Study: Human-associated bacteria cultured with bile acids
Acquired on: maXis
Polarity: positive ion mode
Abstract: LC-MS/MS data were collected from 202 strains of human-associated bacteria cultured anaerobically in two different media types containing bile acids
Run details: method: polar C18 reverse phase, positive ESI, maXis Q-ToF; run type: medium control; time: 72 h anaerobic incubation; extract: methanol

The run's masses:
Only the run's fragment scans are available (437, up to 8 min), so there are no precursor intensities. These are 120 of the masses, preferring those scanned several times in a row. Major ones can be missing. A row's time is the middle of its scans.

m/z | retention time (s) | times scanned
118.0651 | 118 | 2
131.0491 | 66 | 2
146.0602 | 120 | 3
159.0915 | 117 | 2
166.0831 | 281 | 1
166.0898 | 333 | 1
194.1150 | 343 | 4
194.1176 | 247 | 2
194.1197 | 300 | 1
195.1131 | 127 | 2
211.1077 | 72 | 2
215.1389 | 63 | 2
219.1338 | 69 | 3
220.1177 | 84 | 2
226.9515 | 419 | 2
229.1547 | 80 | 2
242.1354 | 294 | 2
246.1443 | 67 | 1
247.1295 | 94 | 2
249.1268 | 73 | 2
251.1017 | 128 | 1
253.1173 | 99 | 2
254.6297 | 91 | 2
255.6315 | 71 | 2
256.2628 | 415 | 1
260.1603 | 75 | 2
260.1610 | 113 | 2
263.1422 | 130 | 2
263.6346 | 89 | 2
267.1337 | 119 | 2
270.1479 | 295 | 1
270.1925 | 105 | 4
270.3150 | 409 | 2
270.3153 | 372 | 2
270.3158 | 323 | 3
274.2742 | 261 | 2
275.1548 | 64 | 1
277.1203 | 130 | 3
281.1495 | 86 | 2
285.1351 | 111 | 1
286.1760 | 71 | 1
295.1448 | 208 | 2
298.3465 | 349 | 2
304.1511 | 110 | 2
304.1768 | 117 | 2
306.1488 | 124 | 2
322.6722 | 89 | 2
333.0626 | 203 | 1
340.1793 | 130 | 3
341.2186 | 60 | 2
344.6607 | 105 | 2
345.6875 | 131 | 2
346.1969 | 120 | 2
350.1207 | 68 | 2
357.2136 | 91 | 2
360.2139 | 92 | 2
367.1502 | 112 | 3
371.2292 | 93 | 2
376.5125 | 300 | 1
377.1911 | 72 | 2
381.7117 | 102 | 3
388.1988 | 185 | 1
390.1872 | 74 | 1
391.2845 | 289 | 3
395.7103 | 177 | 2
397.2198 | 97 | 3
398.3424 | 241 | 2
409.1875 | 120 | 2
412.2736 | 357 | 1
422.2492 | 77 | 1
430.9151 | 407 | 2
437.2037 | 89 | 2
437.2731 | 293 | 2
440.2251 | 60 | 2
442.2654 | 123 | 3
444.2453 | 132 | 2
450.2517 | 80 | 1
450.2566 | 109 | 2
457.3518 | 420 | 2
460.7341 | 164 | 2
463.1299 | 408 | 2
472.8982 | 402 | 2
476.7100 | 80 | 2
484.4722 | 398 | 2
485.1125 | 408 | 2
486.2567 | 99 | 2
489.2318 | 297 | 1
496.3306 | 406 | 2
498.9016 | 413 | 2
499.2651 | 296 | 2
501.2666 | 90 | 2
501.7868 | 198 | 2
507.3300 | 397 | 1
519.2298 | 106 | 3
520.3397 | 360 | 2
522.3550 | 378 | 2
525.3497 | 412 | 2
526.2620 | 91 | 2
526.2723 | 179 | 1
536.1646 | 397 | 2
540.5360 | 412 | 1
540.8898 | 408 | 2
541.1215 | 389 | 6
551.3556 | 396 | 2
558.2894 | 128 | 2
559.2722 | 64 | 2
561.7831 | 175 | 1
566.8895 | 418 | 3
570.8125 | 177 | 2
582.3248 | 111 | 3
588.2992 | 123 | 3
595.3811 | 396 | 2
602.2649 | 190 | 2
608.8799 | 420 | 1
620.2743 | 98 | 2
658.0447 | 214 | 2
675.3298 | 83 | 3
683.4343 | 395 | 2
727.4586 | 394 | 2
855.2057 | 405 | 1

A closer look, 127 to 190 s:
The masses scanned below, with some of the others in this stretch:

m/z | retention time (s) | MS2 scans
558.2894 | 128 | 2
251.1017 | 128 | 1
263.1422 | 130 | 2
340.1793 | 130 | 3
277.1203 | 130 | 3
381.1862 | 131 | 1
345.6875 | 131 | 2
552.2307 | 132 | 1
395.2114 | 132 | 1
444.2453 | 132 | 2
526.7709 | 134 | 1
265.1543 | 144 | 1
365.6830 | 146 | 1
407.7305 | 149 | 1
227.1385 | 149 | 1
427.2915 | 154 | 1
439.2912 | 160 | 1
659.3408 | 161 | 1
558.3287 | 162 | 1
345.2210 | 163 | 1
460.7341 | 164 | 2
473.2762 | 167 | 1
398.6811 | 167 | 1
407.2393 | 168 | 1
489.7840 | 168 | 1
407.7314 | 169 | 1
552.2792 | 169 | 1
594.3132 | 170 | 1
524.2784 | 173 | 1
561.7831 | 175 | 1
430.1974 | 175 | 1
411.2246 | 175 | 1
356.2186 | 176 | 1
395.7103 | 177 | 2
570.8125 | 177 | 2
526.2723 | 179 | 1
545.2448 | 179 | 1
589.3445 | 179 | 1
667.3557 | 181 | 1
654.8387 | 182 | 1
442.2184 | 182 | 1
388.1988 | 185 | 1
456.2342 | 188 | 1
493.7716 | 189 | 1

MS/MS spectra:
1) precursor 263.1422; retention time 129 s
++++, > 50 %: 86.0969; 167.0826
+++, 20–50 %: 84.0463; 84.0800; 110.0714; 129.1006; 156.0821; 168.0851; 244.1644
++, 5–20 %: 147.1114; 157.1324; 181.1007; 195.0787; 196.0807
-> Composition C11H23N2O3S+; not identified further. This scan alone may not settle the call.

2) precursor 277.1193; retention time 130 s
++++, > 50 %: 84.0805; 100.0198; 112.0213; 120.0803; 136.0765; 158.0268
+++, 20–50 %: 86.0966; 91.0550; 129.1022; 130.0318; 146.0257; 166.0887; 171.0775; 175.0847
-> Ion formula probably C14H17N2O4+. This scan alone may not settle the call. Some main peaks are unassigned, so the spectrum may be mixed.

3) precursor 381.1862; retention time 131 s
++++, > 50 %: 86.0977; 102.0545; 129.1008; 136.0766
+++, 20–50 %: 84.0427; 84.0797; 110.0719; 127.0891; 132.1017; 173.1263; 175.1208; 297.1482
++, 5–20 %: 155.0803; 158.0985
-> Ion formula probably C15H29N2O9+. This spectrum alone may not be enough to confirm it.

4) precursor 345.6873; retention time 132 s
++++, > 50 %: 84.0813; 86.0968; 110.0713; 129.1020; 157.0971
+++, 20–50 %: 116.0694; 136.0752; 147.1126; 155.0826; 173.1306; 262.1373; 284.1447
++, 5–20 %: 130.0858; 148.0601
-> Small ions: 86.0968 C5H12N+, 84.0813 C5H10N+.

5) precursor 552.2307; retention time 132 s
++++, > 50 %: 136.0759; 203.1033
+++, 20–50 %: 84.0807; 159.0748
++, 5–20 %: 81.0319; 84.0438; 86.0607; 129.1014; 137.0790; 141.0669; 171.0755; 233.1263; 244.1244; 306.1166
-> C24H34N5O10+; most likely C24H33N5O10 as [M+H]+. No structure assigned. Likely class: Polypeptides. This scan alone may not settle the call.
Fragment ions: m/z 244.1244 C5H18N5O6+ | m/z 203.1033 C8H15N2O4+ | m/z 171.0755 C7H11N2O3+ | m/z 136.0759 C8H10NO+ | m/z 129.1014 C6H13N2O+ | m/z 86.0607 C4H8NO+ | m/z 84.0807 C5H10N+ | m/z 84.0438 C4H6NO+ | m/z 81.0319 C3H3N3+•
Chance of each structure for C24H33N5O10 [M+H]+: 0.49 CC(NC(=O)C(N)CC(=O)O)C(=O)NC(Cc1ccc(O)cc1)C(=O)N1CCCC1C(=O)NC(CO)C(=O)O | 0.51 none of these

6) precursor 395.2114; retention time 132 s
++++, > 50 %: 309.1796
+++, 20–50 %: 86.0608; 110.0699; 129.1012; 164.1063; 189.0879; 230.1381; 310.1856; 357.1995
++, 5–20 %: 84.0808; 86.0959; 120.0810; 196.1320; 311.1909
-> Small ions: 120.0810 C8H10N+, 86.0959 C5H12N+, 86.0608 C4H8NO+, 84.0808 C5H10N+.

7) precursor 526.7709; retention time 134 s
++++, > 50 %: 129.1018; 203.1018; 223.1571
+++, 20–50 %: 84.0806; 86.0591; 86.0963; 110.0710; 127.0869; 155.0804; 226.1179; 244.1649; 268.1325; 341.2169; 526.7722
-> Small ions: 127.0869 C6H11N2O+, 110.0710 C5H8N3+, 86.0963 C5H12N+, 86.0591 C4H8NO+, 84.0806 C5H10N+.

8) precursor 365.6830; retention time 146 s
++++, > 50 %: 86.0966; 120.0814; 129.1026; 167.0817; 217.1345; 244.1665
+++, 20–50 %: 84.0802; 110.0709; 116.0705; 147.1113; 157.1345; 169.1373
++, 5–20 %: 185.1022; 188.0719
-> Small ions: 157.1345 C8H17N2O+, 129.1026 C6H13N2O+, 120.0814 C8H10N+, 116.0705 C5H10NO2+, 110.0709 C5H8N3+, 86.0966 C5H12N+, 84.0802 C5H10N+.

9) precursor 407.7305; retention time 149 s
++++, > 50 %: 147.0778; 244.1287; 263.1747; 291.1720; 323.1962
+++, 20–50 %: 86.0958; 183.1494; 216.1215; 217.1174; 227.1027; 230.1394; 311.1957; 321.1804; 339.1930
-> Small ions: 86.0958 C5H12N+.

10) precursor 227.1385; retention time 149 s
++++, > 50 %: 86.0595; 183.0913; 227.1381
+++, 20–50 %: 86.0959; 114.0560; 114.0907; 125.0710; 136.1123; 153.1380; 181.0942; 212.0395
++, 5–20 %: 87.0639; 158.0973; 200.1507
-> Likely cyclo(L-Leu-L-4-Hyp), CC(C)CC1NC(=O)C2CC(O)CN2C1=O or a close isomer (C11H18N2O3, [M+H]+). Likely class: Carboxylic acids and derivatives.
Fragment ions: m/z 153.1380 C9H17N2+ loss of C2H2O3 | m/z 136.1123 C9H14N+ loss of C2H5NO3 | m/z 125.0710 C6H9N2O+ | m/z 114.0907 C6H12NO+ | m/z 86.0959 C5H12N+ | m/z 86.0595 C4H8NO+
Chance of each structure for C11H18N2O3 [M+H]+: 0.24 cyclo(L-Leu-L-4-Hyp), CC(C)CC1NC(=O)C2CC(O)CN2C1=O | 0.13 CC(C)CC1NC(=O)C2C(O)CCN2C1=O | 0.05 CCC(C)C1NC(=O)C2CC(O)CN2C1=O | 0.58 none of these

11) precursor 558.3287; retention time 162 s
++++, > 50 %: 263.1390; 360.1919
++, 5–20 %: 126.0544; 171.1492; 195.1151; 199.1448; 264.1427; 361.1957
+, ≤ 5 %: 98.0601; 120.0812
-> Likely CC(C)C(N)C(=O)NC(C(=O)N1CCCC1C(=O)N1CCCC1C(=O)NC(Cc1ccccc1)C(=O)O)C(C)C or a close isomer (C29H43N5O6, [M+H]+).
Fragment ions: m/z 360.1919 C19H26N3O4+ | m/z 263.1390 C14H19N2O3+ | m/z 199.1448 C10H19N2O2+ | m/z 171.1492 C9H19N2O+ | m/z 126.0544 C6H8NO2+

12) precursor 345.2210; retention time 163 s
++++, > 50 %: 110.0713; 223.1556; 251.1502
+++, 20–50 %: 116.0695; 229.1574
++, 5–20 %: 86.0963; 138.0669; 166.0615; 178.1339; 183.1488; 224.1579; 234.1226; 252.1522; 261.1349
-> Reads as magnesium adduct ion (MgC13H34N2O5Na+).

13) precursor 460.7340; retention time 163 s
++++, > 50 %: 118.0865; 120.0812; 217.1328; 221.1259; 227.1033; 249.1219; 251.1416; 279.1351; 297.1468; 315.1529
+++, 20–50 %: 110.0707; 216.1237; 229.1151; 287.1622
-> Small ions: 120.0812 C8H10N+, 118.0865 C5H12NO2+, 110.0707 C5H8N3+.

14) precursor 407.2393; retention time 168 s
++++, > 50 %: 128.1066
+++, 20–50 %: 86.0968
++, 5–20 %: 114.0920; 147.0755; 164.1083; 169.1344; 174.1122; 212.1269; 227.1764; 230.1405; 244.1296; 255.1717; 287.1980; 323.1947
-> Neutral losses: C6H12O6 to 227.1764. Small ions: 169.1344 C9H17N2O+, 147.0755 C5H11N2O3+, 114.0920 C6H12NO+, 86.0968 C5H12N+.

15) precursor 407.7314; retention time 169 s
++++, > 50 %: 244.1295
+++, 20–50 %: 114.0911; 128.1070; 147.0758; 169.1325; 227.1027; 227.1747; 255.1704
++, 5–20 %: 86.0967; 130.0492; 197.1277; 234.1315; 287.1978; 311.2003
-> Small ions: 147.0758 C5H11N2O3+, 130.0492 C5H8NO3+, 86.0967 C5H12N+.

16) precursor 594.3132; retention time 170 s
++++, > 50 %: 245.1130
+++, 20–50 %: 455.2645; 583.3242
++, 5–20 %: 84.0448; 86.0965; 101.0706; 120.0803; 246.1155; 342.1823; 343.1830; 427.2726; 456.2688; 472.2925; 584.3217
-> Small ions: 120.0803 C8H10N+, 101.0706 C4H9N2O+, 86.0965 C5H12N+, 84.0448 C4H6NO+.

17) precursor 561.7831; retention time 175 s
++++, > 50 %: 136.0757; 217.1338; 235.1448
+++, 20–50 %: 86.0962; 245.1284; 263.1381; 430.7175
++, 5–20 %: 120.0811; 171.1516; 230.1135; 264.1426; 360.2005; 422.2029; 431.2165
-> Small ions: 120.0811 C8H10N+, 86.0962 C5H12N+.

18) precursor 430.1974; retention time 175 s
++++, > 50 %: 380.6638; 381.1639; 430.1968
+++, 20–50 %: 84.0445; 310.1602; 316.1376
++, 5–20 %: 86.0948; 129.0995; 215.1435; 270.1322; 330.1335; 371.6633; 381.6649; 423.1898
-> Small ions: 84.0445 C4H6NO+.

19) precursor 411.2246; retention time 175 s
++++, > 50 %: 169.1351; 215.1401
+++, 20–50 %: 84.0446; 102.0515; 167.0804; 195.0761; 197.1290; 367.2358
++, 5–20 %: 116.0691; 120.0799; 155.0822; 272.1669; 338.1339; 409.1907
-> Ion formula probably C19H31N4O6+. This scan alone may not settle the call.
Fragment ions: m/z 367.2358 C18H31N4O4+ loss of CO2 | m/z 338.1339 C15H20N3O6+ loss of C4H11N | m/z 215.1401 C10H19N2O3+ | m/z 197.1290 C10H17N2O2+ | m/z 195.0761 C9H11N2O3+ | m/z 155.0822 C7H11N2O2+ | m/z 120.0799 C8H10N+ | m/z 84.0446 C4H6NO+

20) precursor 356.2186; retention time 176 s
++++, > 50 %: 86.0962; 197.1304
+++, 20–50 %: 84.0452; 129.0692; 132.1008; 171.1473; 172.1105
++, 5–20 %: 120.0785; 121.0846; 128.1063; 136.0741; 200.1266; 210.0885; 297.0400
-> Ion formula probably C17H30N3O5+. This scan alone may not settle the call.

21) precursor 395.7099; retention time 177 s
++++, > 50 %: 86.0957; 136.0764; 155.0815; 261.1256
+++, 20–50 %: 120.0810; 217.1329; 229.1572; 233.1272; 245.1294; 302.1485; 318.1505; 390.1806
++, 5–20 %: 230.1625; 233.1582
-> Small ions: 136.0764 C8H10NO+, 120.0810 C8H10N+, 86.0957 C5H12N+.

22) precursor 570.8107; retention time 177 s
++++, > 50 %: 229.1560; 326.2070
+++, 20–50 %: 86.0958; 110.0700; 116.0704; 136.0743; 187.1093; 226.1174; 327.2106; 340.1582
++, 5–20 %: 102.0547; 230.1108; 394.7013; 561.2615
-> Small ions: 116.0704 C5H10NO2+, 102.0547 C4H8NO2+, 86.0958 C5H12N+.

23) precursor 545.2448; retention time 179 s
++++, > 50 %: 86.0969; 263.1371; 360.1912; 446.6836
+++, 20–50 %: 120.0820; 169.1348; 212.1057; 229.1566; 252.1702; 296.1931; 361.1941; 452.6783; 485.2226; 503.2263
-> Neutral losses: C2H4O2 to 485.2226. Small ions: 86.0969 C5H12N+.

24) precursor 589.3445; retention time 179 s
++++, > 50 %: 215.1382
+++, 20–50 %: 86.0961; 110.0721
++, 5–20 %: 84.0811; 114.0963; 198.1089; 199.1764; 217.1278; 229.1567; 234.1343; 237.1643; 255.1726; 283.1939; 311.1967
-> Small ions: 86.0961 C5H12N+, 84.0811 C5H10N+.

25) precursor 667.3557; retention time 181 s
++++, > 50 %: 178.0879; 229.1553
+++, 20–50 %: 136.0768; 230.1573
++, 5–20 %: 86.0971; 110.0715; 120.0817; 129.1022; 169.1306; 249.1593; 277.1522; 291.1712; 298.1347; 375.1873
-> Small ions: 86.0971 C5H12N+.

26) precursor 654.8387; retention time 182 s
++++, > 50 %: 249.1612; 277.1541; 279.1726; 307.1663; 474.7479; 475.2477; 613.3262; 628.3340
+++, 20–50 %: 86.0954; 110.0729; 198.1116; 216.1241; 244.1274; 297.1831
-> No annotation.

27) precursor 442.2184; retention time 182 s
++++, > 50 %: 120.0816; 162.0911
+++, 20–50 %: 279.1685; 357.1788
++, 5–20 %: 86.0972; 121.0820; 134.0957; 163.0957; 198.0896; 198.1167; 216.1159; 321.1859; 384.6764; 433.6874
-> Small ions: 134.0957 C9H12N+, 120.0816 C8H10N+, 86.0972 C5H12N+.

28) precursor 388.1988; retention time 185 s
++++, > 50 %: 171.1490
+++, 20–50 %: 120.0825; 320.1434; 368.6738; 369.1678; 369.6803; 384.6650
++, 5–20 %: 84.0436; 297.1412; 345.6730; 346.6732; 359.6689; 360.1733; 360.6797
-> Small ions: 84.0436 C4H6NO+.

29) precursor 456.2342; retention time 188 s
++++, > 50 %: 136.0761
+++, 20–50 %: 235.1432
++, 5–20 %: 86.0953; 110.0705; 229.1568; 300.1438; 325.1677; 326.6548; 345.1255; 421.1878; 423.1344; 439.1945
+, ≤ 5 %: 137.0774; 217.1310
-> Candidate ion formulas, none certain: C21H34N3O8+, score 0.13. Small ions: 136.0761 C8H10NO+, 110.0705 C5H8N3+.

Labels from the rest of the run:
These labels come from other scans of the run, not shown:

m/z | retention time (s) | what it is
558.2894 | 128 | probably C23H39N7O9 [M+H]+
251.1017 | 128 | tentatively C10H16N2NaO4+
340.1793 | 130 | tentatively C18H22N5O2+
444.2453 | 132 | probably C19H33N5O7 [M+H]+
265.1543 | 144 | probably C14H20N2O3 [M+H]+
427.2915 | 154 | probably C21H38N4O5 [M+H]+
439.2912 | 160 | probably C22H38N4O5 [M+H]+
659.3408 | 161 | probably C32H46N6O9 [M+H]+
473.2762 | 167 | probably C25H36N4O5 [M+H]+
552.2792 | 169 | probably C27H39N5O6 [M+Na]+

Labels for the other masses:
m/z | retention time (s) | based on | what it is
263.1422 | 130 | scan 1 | probably C11H23N2O3S+
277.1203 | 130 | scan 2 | tentatively C14H17N2O4+ (the spectrum may be mixed)
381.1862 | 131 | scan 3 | tentatively C15H29N2O9+
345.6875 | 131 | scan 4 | unknown
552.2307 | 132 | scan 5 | probably C24H33N5O10 [M+H]+
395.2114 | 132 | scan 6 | unknown
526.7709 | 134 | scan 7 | unknown
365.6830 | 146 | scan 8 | unknown
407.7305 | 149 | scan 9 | unknown
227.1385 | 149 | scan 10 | likely cyclo(L-Leu-L-4-Hyp) or an isomer, C11H18N2O3 [M+H]+
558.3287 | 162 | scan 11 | likely CC(C)C(N)C(=O)NC(C(=O)N1CCCC1C(=O)N1CCCC1C(=O)NC(Cc1ccccc1)C(=O)O)C(C)C or an isomer, C29H43N5O6 [M+H]+
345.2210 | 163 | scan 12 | probably a magnesium adduct ion
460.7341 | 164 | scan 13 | unknown
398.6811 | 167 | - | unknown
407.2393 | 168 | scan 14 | unknown
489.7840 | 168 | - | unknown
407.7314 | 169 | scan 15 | unknown
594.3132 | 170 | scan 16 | unknown
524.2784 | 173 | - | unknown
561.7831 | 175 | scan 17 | unknown
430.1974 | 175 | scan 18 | unknown
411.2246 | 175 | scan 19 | tentatively C19H31N4O6+
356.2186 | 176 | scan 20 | tentatively C17H30N3O5+
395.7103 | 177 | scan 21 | unknown
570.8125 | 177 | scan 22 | unknown
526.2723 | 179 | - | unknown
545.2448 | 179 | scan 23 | unknown
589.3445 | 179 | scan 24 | unknown
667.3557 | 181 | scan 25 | unknown
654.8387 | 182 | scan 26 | unknown
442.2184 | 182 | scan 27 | unknown
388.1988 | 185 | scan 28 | unknown
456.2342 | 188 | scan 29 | unknown
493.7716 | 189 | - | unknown